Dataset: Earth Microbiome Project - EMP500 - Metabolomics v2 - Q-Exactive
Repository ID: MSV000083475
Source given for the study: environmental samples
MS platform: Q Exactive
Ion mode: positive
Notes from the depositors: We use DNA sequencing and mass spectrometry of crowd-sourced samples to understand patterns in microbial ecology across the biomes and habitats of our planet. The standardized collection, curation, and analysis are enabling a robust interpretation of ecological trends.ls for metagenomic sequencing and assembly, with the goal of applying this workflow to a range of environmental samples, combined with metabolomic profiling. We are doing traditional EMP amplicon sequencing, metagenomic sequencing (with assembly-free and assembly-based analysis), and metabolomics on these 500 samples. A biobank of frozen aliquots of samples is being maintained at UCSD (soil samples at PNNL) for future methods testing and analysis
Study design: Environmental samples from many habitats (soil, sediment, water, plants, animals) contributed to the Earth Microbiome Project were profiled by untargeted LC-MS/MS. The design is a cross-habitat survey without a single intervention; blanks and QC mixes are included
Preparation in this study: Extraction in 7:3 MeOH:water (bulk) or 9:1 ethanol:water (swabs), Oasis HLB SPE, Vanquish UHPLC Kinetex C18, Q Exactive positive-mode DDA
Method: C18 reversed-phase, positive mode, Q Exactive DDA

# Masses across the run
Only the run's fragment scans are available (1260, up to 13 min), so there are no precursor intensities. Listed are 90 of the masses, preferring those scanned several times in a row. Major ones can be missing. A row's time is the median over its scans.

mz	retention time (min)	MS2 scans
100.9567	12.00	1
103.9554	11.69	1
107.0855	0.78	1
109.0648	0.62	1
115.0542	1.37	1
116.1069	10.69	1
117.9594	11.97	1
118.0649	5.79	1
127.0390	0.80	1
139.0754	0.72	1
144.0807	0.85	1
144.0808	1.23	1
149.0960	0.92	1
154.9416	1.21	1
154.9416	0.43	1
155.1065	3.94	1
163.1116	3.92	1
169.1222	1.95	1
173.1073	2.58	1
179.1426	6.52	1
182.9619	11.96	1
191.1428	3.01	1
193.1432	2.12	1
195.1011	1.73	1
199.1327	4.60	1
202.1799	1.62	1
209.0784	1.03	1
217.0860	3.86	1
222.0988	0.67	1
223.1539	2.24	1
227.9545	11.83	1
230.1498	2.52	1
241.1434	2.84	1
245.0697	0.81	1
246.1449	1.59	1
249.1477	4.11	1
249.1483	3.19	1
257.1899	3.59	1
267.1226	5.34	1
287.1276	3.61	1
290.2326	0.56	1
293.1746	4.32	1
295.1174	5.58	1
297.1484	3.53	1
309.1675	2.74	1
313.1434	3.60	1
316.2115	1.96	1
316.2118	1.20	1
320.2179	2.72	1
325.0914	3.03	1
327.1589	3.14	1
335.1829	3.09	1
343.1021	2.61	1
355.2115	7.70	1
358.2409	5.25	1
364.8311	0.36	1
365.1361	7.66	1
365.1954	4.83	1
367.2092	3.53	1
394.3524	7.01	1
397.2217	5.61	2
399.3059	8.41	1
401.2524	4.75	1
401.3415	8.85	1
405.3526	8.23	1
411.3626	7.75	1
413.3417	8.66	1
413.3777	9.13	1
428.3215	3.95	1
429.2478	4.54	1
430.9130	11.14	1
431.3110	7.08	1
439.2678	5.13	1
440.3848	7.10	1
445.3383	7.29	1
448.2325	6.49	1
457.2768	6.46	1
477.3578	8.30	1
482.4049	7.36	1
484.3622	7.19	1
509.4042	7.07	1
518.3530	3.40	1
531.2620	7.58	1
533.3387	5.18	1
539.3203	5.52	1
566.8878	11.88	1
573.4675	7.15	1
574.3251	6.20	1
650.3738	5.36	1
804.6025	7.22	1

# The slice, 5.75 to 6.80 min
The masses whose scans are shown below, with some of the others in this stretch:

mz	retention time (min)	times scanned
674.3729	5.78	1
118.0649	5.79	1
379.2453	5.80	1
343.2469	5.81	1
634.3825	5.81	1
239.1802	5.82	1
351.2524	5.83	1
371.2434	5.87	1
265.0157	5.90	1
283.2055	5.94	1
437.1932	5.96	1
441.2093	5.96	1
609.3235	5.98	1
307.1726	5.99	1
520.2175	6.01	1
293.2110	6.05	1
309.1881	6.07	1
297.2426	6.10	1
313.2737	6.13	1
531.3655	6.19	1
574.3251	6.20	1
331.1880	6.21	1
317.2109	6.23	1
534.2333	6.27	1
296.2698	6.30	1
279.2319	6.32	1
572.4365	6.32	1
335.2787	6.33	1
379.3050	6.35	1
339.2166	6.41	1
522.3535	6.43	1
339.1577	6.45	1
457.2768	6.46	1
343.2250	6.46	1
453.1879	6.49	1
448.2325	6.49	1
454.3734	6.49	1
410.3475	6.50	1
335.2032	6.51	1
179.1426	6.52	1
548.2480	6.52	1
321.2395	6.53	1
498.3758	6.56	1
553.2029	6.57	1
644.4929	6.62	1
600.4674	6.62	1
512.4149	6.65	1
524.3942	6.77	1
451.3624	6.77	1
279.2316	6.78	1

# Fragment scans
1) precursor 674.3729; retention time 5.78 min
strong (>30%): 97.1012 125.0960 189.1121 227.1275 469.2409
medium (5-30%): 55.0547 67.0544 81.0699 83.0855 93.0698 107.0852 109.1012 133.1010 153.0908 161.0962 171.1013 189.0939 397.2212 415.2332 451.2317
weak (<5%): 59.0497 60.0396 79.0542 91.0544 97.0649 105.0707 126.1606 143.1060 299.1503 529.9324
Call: By mass alone: 171.1013 C9H15O3+, 133.1010 C10H13+, 125.0960 C8H13O+, 109.1012 C8H13+, 107.0852 C8H11+, 97.1012 C7H13+, 93.0698 C7H9+, 83.0855 C6H11+, 81.0699 C6H9+, 67.0544 C5H7+, 55.0547 C4H7+. Ranked ion formulas (unconfirmed): C33H56NO13+ 0.19.

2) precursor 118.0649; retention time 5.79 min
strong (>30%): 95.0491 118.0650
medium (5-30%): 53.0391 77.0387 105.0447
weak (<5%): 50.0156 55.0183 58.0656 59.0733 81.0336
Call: Best ion formula, uncertain: C8H8N+.

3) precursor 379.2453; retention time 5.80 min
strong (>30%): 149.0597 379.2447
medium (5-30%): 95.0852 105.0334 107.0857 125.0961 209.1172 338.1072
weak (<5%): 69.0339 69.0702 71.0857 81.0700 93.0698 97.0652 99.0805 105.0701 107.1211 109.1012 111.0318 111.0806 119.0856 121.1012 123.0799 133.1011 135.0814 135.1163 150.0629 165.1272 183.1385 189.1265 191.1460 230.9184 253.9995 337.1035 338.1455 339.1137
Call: C20H36NaO5+; most likely C20H36O5 as [M+Na]+. No structure assigned. A better scan would help confirm this. (p = 0.78).
Annotated peaks:
m/z 93.0698 C7H9+
m/z 95.0852 C7H11+
m/z 105.0334 C7H5O+
m/z 107.0857 C8H11+
m/z 125.0961 C8H13O+
m/z 149.0597 C9H9O2+
m/z 209.1172 C12H17O3+
m/z 379.2447 precursor

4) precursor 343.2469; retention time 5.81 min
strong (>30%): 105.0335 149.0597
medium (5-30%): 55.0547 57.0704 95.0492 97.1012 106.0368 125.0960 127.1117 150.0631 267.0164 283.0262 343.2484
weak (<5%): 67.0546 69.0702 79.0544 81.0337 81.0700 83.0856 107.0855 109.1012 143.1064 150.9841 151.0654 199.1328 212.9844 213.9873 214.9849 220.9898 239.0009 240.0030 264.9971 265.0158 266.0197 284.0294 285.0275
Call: Best ion formula, uncertain: C19H35O5+.
Annotated peaks:
m/z 55.0547 C4H7+
m/z 57.0704 C4H9+
m/z 95.0492 C6H7O+
m/z 97.1012 C7H13+
m/z 105.0335 C7H5O+
m/z 125.0960 C8H13O+
m/z 127.1117 C8H15O+
m/z 149.0597 C9H9O2+
m/z 343.2484 precursor

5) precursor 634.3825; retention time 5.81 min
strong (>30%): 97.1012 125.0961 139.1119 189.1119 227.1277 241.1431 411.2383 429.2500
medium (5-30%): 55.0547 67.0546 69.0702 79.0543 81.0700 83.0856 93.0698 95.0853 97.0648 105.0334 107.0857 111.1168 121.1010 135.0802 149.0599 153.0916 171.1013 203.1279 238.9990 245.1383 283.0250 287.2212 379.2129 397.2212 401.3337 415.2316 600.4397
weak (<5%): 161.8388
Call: Best ion formula, uncertain: C31H56NO12+.
Annotated peaks:
m/z 55.0547 C4H7+
m/z 67.0546 C5H7+
m/z 69.0702 C5H9+
m/z 79.0543 C6H7+
m/z 81.0700 C6H9+
m/z 83.0856 C6H11+
m/z 93.0698 C7H9+
m/z 95.0853 C7H11+
m/z 97.0648 C6H9O+
m/z 97.1012 C7H13+
m/z 105.0334 C7H5O+
m/z 107.0857 C8H11+
m/z 111.1168 C8H15+
m/z 121.1010 C9H13+
m/z 125.0961 C8H13O+
m/z 135.0802 C9H11O+
m/z 139.1119 C9H15O+
m/z 149.0599 C9H9O2+
m/z 153.0916 C9H13O2+
m/z 171.1013 C9H15O3+
m/z 189.1119 C9H17O4+
m/z 203.1279 C10H19O4+
m/z 227.1277 C12H19O4+
m/z 241.1431 C13H21O4+
m/z 245.1383 C12H21O5+
m/z 287.2212 C16H31O4+
m/z 397.2212 C21H33O7+
m/z 411.2383 C22H35O7+
m/z 415.2316 C21H35O8+

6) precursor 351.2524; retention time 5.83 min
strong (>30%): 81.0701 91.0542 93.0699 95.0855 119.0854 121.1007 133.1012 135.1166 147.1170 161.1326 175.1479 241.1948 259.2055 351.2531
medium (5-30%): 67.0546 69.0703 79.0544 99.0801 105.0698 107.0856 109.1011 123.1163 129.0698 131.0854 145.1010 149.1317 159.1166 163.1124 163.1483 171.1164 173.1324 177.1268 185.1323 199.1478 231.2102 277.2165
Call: Likely the lipid MG 18:4 (C21H34O4, [M+H]+). (p = 0.71).
Annotated peaks:
m/z 67.0546 C5H7+
m/z 69.0703 C5H9+
m/z 79.0544 C6H7+
m/z 81.0701 C6H9+
m/z 91.0542 C7H7+
m/z 93.0699 C7H9+
m/z 95.0855 C7H11+
m/z 99.0801 C6H11O+
m/z 105.0698 C8H9+
m/z 107.0856 C8H11+
m/z 109.1011 C8H13+
m/z 119.0854 C9H11+
m/z 121.1007 C9H13+
m/z 123.1163 C9H15+
m/z 129.0698 C10H9+
m/z 131.0854 C10H11+
m/z 133.1012 C10H13+
m/z 135.1166 C10H15+
m/z 145.1010 C11H13+
m/z 147.1170 C11H15+
m/z 149.1317 C11H17+
m/z 159.1166 C12H15+
m/z 161.1326 C12H17+
m/z 163.1124 C11H15O+
m/z 163.1483 C12H19+
m/z 171.1164 C13H15+
m/z 173.1324 C13H17+
m/z 175.1479 C13H19+
m/z 177.1268 C12H17O+
m/z 185.1323 C14H17+
m/z 231.2102 C17H27+
m/z 241.1948 C18H25+
m/z 259.2055 C18H27O+
m/z 277.2165 C18H29O2+
m/z 351.2531 precursor

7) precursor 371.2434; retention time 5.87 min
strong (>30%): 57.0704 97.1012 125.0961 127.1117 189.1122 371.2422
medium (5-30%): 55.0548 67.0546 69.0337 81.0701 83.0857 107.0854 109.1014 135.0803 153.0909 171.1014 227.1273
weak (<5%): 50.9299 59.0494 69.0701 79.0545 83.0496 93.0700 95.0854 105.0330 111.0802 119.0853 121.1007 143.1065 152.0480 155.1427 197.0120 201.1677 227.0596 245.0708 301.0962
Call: Best ion formula, uncertain: C20H35O6+. (p = 0.88).
Annotated peaks:
m/z 55.0548 C4H7+
m/z 57.0704 C4H9+
m/z 67.0546 C5H7+
m/z 69.0337 C4H5O+
m/z 69.0701 C5H9+
m/z 81.0701 C6H9+
m/z 83.0857 C6H11+
m/z 93.0700 C7H9+
m/z 97.1012 C7H13+
m/z 107.0854 C8H11+
m/z 109.1014 C8H13+
m/z 125.0961 C8H13O+
m/z 127.1117 C8H15O+
m/z 135.0803 C9H11O+
m/z 143.1065 C8H15O2+
m/z 153.0909 C9H13O2+
m/z 171.1014 C9H15O3+
m/z 189.1122 C9H17O4+
m/z 227.1273 C12H19O4+
m/z 371.2422 precursor

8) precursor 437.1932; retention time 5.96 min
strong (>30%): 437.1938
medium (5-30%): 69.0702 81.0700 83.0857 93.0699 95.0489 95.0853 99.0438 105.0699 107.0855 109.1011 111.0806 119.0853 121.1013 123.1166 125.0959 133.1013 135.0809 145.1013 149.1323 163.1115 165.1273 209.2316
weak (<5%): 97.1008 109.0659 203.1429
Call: C21H34KO7+; most likely C21H34O7 as [M+K]+. No structure assigned. (p = 0.77).
Annotated peaks:
m/z 69.0702 C5H9+
m/z 81.0700 C6H9+
m/z 83.0857 C6H11+
m/z 93.0699 C7H9+
m/z 95.0489 C6H7O+
m/z 95.0853 C7H11+
m/z 97.1008 C7H13+
m/z 99.0438 C5H7O2+
m/z 105.0699 C8H9+
m/z 107.0855 C8H11+
m/z 109.1011 C8H13+
m/z 111.0806 C7H11O+
m/z 119.0853 C9H11+
m/z 121.1013 C9H13+
m/z 123.1166 C9H15+
m/z 125.0959 C8H13O+
m/z 133.1013 C10H13+
m/z 135.0809 C9H11O+
m/z 145.1013 C11H13+
m/z 149.1323 C11H17+
m/z 163.1115 C11H15O+
m/z 165.1273 C11H17O+
m/z 203.1429 C14H19O+
m/z 437.1938 precursor

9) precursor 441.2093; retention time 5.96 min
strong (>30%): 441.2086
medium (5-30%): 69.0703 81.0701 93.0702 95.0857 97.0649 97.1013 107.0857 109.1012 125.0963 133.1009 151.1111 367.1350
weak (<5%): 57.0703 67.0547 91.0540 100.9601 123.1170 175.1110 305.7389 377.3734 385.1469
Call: C20H34NaO9+; most likely C20H34O9 as [M+Na]+. No structure assigned. A better scan would help confirm this. (p = 0.72).
Annotated peaks:
m/z 57.0703 C4H9+
m/z 67.0547 C5H7+
m/z 69.0703 C5H9+
m/z 81.0701 C6H9+
m/z 91.0540 C7H7+
m/z 93.0702 C7H9+
m/z 95.0857 C7H11+
m/z 97.0649 C6H9O+
m/z 97.1013 C7H13+
m/z 107.0857 C8H11+
m/z 109.1012 C8H13+
m/z 123.1170 C9H15+
m/z 125.0963 C8H13O+
m/z 133.1009 C10H13+
m/z 151.1111 C10H15O+
m/z 175.1110 C12H15O+
m/z 367.1350 C16H24NaO8+
m/z 385.1469 C16H26NaO9+
m/z 441.2086 precursor

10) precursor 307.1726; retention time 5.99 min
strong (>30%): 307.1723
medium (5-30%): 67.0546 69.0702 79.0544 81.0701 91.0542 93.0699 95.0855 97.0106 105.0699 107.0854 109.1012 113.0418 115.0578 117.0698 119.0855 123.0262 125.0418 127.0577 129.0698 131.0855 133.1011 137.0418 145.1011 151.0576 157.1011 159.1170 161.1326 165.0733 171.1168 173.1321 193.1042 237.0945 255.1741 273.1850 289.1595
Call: Best ion formula, uncertain: C18H27O2S+. (p = 0.83).
Annotated peaks:
m/z 67.0546 C5H7+
m/z 69.0702 C5H9+
m/z 79.0544 C6H7+
m/z 81.0701 C6H9+
m/z 91.0542 C7H7+
m/z 93.0699 C7H9+
m/z 95.0855 C7H11+
m/z 97.0106 C5H5S+
m/z 105.0699 C8H9+
m/z 107.0854 C8H11+
m/z 109.1012 C8H13+
m/z 113.0418 C6H9S+
m/z 115.0578 C6H11S+
m/z 117.0698 C9H9+
m/z 119.0855 C9H11+
m/z 123.0262 C7H7S+
m/z 125.0418 C7H9S+
m/z 127.0577 C7H11S+
m/z 129.0698 C10H9+
m/z 131.0855 C10H11+
m/z 133.1011 C10H13+
m/z 137.0418 C8H9S+
m/z 145.1011 C11H13+
m/z 151.0576 C9H11S+
m/z 157.1011 C12H13+
m/z 159.1170 C12H15+
m/z 161.1326 C12H17+
m/z 165.0733 C10H13S+
m/z 171.1168 C13H15+
m/z 173.1321 C13H17+
m/z 193.1042 C12H17S+
m/z 237.0945 C13H17O2S+
m/z 255.1741 C18H23O+
m/z 273.1850 C18H25O2+
m/z 307.1723 precursor

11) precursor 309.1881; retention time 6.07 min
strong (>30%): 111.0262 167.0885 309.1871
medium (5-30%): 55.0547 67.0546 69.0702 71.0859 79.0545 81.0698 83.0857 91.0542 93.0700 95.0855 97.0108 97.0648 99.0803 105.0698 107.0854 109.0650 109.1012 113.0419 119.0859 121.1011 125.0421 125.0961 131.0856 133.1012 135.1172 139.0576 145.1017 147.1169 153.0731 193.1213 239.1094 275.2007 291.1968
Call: Best ion formula, uncertain: C18H29O2S+. (p = 0.58).
Annotated peaks:
m/z 55.0547 C4H7+
m/z 67.0546 C5H7+
m/z 69.0702 C5H9+
m/z 71.0859 C5H11+
m/z 79.0545 C6H7+
m/z 81.0698 C6H9+
m/z 83.0857 C6H11+
m/z 91.0542 C7H7+
m/z 93.0700 C7H9+
m/z 95.0855 C7H11+
m/z 97.0108 C5H5S+
m/z 97.0648 C6H9O+
m/z 99.0803 C6H11O+
m/z 105.0698 C8H9+
m/z 107.0854 C8H11+
m/z 109.0650 C7H9O+
m/z 109.1012 C8H13+
m/z 111.0262 C6H7S+
m/z 113.0419 C6H9S+
m/z 119.0859 C9H11+
m/z 121.1011 C9H13+
m/z 125.0421 C7H9S+
m/z 125.0961 C8H13O+
m/z 131.0856 C10H11+
m/z 133.1012 C10H13+
m/z 135.1172 C10H15+
m/z 139.0576 C8H11S+
m/z 145.1017 C11H13+
m/z 147.1169 C11H15+
m/z 153.0731 C9H13S+
m/z 167.0885 C10H15S+
m/z 193.1213 C12H17O2+
m/z 239.1094 C13H19O2S+
m/z 275.2007 C18H27O2+
m/z 309.1871 precursor

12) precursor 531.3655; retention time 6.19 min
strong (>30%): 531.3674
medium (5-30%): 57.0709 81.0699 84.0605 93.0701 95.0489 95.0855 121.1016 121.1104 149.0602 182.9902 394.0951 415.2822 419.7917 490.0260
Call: Best ion formula, uncertain: C30H52NaO6+. (p = 0.79).
Annotated peaks:
m/z 81.0699 C6H9+
m/z 93.0701 C7H9+
m/z 95.0489 C6H7O+
m/z 95.0855 C7H11+
m/z 121.1016 C9H13+
m/z 149.0602 C9H9O2+
m/z 182.9902 C5H4NaO6+
m/z 415.2822 C24H40NaO4+
m/z 531.3674 precursor

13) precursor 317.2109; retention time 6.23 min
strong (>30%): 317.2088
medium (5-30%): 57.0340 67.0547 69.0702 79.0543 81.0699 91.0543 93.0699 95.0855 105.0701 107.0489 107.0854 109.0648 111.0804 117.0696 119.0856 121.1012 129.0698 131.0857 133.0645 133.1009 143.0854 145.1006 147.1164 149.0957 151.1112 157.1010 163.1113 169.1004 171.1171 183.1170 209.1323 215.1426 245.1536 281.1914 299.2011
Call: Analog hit: Carboprostacyclin | CCCCCC(O)C=CC1C(O)CC2CC(=CCCCC(=O)O)CC21 | [M+H-2H2O]+ | delta +1.9793 | +O -CH2. That gives C20H29O3+. The formula is firmer than the structure.
Annotated peaks:
m/z 57.0340 C3H5O+
m/z 67.0547 C5H7+
m/z 69.0702 C5H9+
m/z 79.0543 C6H7+
m/z 81.0699 C6H9+
m/z 91.0543 C7H7+
m/z 93.0699 C7H9+
m/z 95.0855 C7H11+
m/z 105.0701 C8H9+
m/z 107.0489 C7H7O+
m/z 107.0854 C8H11+
m/z 109.0648 C7H9O+
m/z 117.0696 C9H9+
m/z 119.0856 C9H11+
m/z 121.1012 C9H13+
m/z 129.0698 C10H9+
m/z 131.0857 C10H11+
m/z 133.0645 C9H9O+
m/z 133.1009 C10H13+
m/z 143.0854 C11H11+
m/z 145.1006 C11H13+
m/z 147.1164 C11H15+
m/z 149.0957 C10H13O+
m/z 151.1112 C10H15O+
m/z 157.1010 C12H13+
m/z 169.1004 C13H13+
m/z 171.1171 C13H15+
m/z 215.1426 C15H19O+
m/z 245.1536 C16H21O2+
m/z 299.2011 C20H27O2+
m/z 317.2088 precursor

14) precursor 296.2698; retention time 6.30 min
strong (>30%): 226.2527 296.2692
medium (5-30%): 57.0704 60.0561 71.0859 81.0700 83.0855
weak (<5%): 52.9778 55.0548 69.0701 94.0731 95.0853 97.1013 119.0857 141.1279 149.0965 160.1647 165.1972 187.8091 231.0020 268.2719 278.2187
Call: By mass alone: 83.0855 C6H11+, 81.0700 C6H9+, 71.0859 C5H11+, 57.0704 C4H9+. Ranked ion formulas (unconfirmed): C17H34N3O+ 0.37.

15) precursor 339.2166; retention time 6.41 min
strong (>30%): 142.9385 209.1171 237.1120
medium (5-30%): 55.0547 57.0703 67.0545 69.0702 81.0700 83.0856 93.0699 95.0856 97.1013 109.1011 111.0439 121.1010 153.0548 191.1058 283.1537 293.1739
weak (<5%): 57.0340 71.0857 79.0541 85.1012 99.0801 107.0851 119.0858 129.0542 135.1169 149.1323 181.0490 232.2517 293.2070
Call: Best ion formula, uncertain: C19H31O5+. (p = 0.84).
Annotated peaks:
m/z 55.0547 C4H7+
m/z 57.0340 C3H5O+
m/z 57.0703 C4H9+
m/z 67.0545 C5H7+
m/z 69.0702 C5H9+
m/z 71.0857 C5H11+
m/z 79.0541 C6H7+
m/z 81.0700 C6H9+
m/z 83.0856 C6H11+
m/z 93.0699 C7H9+
m/z 95.0856 C7H11+
m/z 97.1013 C7H13+
m/z 99.0801 C6H11O+
m/z 109.1011 C8H13+
m/z 111.0439 C6H7O2+
m/z 121.1010 C9H13+
m/z 129.0542 C6H9O3+
m/z 135.1169 C10H15+
m/z 149.1323 C11H17+
m/z 153.0548 C8H9O3+
m/z 181.0490 C9H9O4+
m/z 191.1058 C12H15O2+
m/z 209.1171 C12H17O3+
m/z 237.1120 C13H17O4+
m/z 283.1537 C15H23O5+
m/z 293.1739 C17H25O4+

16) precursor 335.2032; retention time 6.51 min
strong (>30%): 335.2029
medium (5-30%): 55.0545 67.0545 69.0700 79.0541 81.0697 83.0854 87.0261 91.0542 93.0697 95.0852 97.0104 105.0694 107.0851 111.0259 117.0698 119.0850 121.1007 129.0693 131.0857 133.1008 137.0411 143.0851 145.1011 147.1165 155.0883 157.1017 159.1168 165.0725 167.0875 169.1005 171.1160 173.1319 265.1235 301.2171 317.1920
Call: Best ion formula, uncertain: C20H31O2S+. A better scan would help confirm this. (p = 0.78).
Annotated peaks:
m/z 55.0545 C4H7+
m/z 67.0545 C5H7+
m/z 69.0700 C5H9+
m/z 79.0541 C6H7+
m/z 81.0697 C6H9+
m/z 83.0854 C6H11+
m/z 87.0261 C4H7S+
m/z 91.0542 C7H7+
m/z 93.0697 C7H9+
m/z 95.0852 C7H11+
m/z 97.0104 C5H5S+
m/z 105.0694 C8H9+
m/z 107.0851 C8H11+
m/z 111.0259 C6H7S+
m/z 117.0698 C9H9+
m/z 119.0850 C9H11+
m/z 121.1007 C9H13+
m/z 129.0693 C10H9+
m/z 131.0857 C10H11+
m/z 133.1008 C10H13+
m/z 137.0411 C8H9S+
m/z 143.0851 C11H11+
m/z 145.1011 C11H13+
m/z 147.1165 C11H15+
m/z 155.0883 C9H15S+
m/z 157.1017 C12H13+
m/z 159.1168 C12H15+
m/z 165.0725 C10H13S+
m/z 169.1005 C13H13+
m/z 171.1160 C13H15+
m/z 173.1319 C13H17+
m/z 335.2029 precursor
Possible structures (probability):
10% 5-hydroxy-6-sulfanylicosa-7,9,11,14-tetraenoic acid, CCCCCC=CCC=CC=CC=CC(S)C(O)CCCC(=O)O as [M+H-H2O]+
6% CC1CC2C3CCC4=CC(=O)CCC4(CS)C3CCC2(C)C1O as [M+H]+
84% not listed

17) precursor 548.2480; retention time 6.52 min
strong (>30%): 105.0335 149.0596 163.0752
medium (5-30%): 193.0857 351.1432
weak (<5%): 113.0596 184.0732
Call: C28H38NO10+; most likely C28H34O10 as [M+NH4]+. No structure assigned. (p = 0.97).
Annotated peaks:
m/z 105.0335 C7H5O+
m/z 149.0596 C9H9O2+
m/z 163.0752 C10H11O2+
m/z 193.0857 C11H13O3+
m/z 351.1432 C18H23O7+

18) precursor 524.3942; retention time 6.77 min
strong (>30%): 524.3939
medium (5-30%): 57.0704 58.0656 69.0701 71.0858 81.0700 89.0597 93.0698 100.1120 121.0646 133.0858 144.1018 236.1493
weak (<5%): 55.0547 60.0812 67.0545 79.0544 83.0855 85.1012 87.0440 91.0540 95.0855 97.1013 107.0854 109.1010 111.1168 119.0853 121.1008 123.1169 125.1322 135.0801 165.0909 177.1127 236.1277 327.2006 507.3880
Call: [M+H]+ of LDGTS 20:3, C30H53NO6 (rule-based lipid annotation).
Annotated peaks:
m/z 55.0547 C4H7+
m/z 57.0704 C4H9+
m/z 58.0656 C3H8N+
m/z 67.0545 C5H7+
m/z 69.0701 C5H9+
m/z 71.0858 C5H11+
m/z 79.0544 C6H7+
m/z 81.0700 C6H9+
m/z 83.0855 C6H11+
m/z 85.1012 C6H13+
m/z 87.0440 C4H7O2+
m/z 91.0540 C7H7+
m/z 93.0698 C7H9+
m/z 95.0855 C7H11+
m/z 97.1013 C7H13+
m/z 100.1120 C6H14N+
m/z 107.0854 C8H11+
m/z 109.1010 C8H13+
m/z 111.1168 C8H15+
m/z 119.0853 C9H11+
m/z 121.0646 C8H9O+
m/z 121.1008 C9H13+
m/z 123.1169 C9H15+
m/z 125.1322 C9H17+
m/z 135.0801 C9H11O+
m/z 144.1018 C7H14NO2+
m/z 165.0909 C10H13O2+
m/z 236.1277 C13H18NO3+
m/z 236.1493 C10H22NO5+
m/z 524.3939 precursor

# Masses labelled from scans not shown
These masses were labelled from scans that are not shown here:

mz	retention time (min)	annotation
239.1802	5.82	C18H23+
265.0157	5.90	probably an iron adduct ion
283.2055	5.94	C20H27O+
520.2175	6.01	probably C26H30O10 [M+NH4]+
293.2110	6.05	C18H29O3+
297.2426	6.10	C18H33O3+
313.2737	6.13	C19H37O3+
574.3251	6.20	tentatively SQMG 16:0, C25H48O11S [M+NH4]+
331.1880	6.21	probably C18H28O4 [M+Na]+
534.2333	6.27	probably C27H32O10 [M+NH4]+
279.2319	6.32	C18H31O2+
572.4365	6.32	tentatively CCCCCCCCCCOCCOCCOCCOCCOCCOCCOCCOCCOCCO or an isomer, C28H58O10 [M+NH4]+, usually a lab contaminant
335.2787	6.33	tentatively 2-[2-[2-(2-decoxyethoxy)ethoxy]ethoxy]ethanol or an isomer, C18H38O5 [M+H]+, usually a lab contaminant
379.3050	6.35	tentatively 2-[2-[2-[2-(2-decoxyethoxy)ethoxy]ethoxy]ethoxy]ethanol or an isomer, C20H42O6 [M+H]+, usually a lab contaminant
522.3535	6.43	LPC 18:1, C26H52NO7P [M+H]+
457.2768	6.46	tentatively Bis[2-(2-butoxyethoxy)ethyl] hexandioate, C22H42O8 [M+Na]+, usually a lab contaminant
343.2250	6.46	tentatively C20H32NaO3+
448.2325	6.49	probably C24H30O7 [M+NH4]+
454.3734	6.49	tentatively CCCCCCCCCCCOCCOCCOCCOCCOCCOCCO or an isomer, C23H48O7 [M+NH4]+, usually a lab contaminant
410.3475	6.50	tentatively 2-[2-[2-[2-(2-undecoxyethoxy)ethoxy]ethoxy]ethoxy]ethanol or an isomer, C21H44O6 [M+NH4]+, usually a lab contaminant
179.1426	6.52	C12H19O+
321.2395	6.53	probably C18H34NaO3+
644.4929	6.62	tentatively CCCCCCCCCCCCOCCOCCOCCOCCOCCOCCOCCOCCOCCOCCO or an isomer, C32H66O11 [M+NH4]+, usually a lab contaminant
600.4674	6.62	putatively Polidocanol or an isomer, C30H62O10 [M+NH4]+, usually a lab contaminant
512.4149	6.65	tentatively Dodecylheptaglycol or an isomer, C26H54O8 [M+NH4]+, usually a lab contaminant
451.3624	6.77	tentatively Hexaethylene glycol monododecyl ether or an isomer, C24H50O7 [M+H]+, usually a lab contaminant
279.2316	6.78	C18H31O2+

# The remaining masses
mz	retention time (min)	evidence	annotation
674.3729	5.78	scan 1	unassigned
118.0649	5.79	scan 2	tentatively C8H8N+
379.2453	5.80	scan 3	probably C20H36O5 [M+Na]+
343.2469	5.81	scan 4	tentatively C19H35O5+
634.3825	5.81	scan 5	tentatively C31H56NO12+
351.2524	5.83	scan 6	likely MG 18:4, C21H34O4 [M+H]+
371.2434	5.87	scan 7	tentatively C20H35O6+
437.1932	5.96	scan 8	probably C21H34O7 [M+K]+
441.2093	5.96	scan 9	probably C20H34O9 [M+Na]+
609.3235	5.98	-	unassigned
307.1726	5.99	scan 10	tentatively C18H27O2S+
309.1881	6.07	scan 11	tentatively C18H29O2S+
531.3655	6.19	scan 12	tentatively C30H52NaO6+
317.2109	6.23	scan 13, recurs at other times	C20H29O3+ (perhaps background, or a peak's tail)
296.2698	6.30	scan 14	unassigned
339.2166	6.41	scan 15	tentatively C19H31O5+
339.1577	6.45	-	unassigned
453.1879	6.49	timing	probably [M+Na]+ of the molecule that gives 448.2325 (C24H30O7)
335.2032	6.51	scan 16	tentatively C20H31O2S+
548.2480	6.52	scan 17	probably C28H34O10 [M+NH4]+
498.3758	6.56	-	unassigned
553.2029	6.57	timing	probably [M+Na]+ of the molecule that gives 548.2480 (C28H34O10)
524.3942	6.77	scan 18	LDGTS 20:3, C30H53NO6 [M+H]+

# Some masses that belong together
- At 6.49 min, 2 masses probably come from one molecule, C24H30O7: 448.2325 [M+NH4]+ and 453.1879 [M+Na]+.
- At 6.52 min, 2 masses probably come from one molecule, C28H34O10: 548.2480 [M+NH4]+ and 553.2029 [M+Na]+.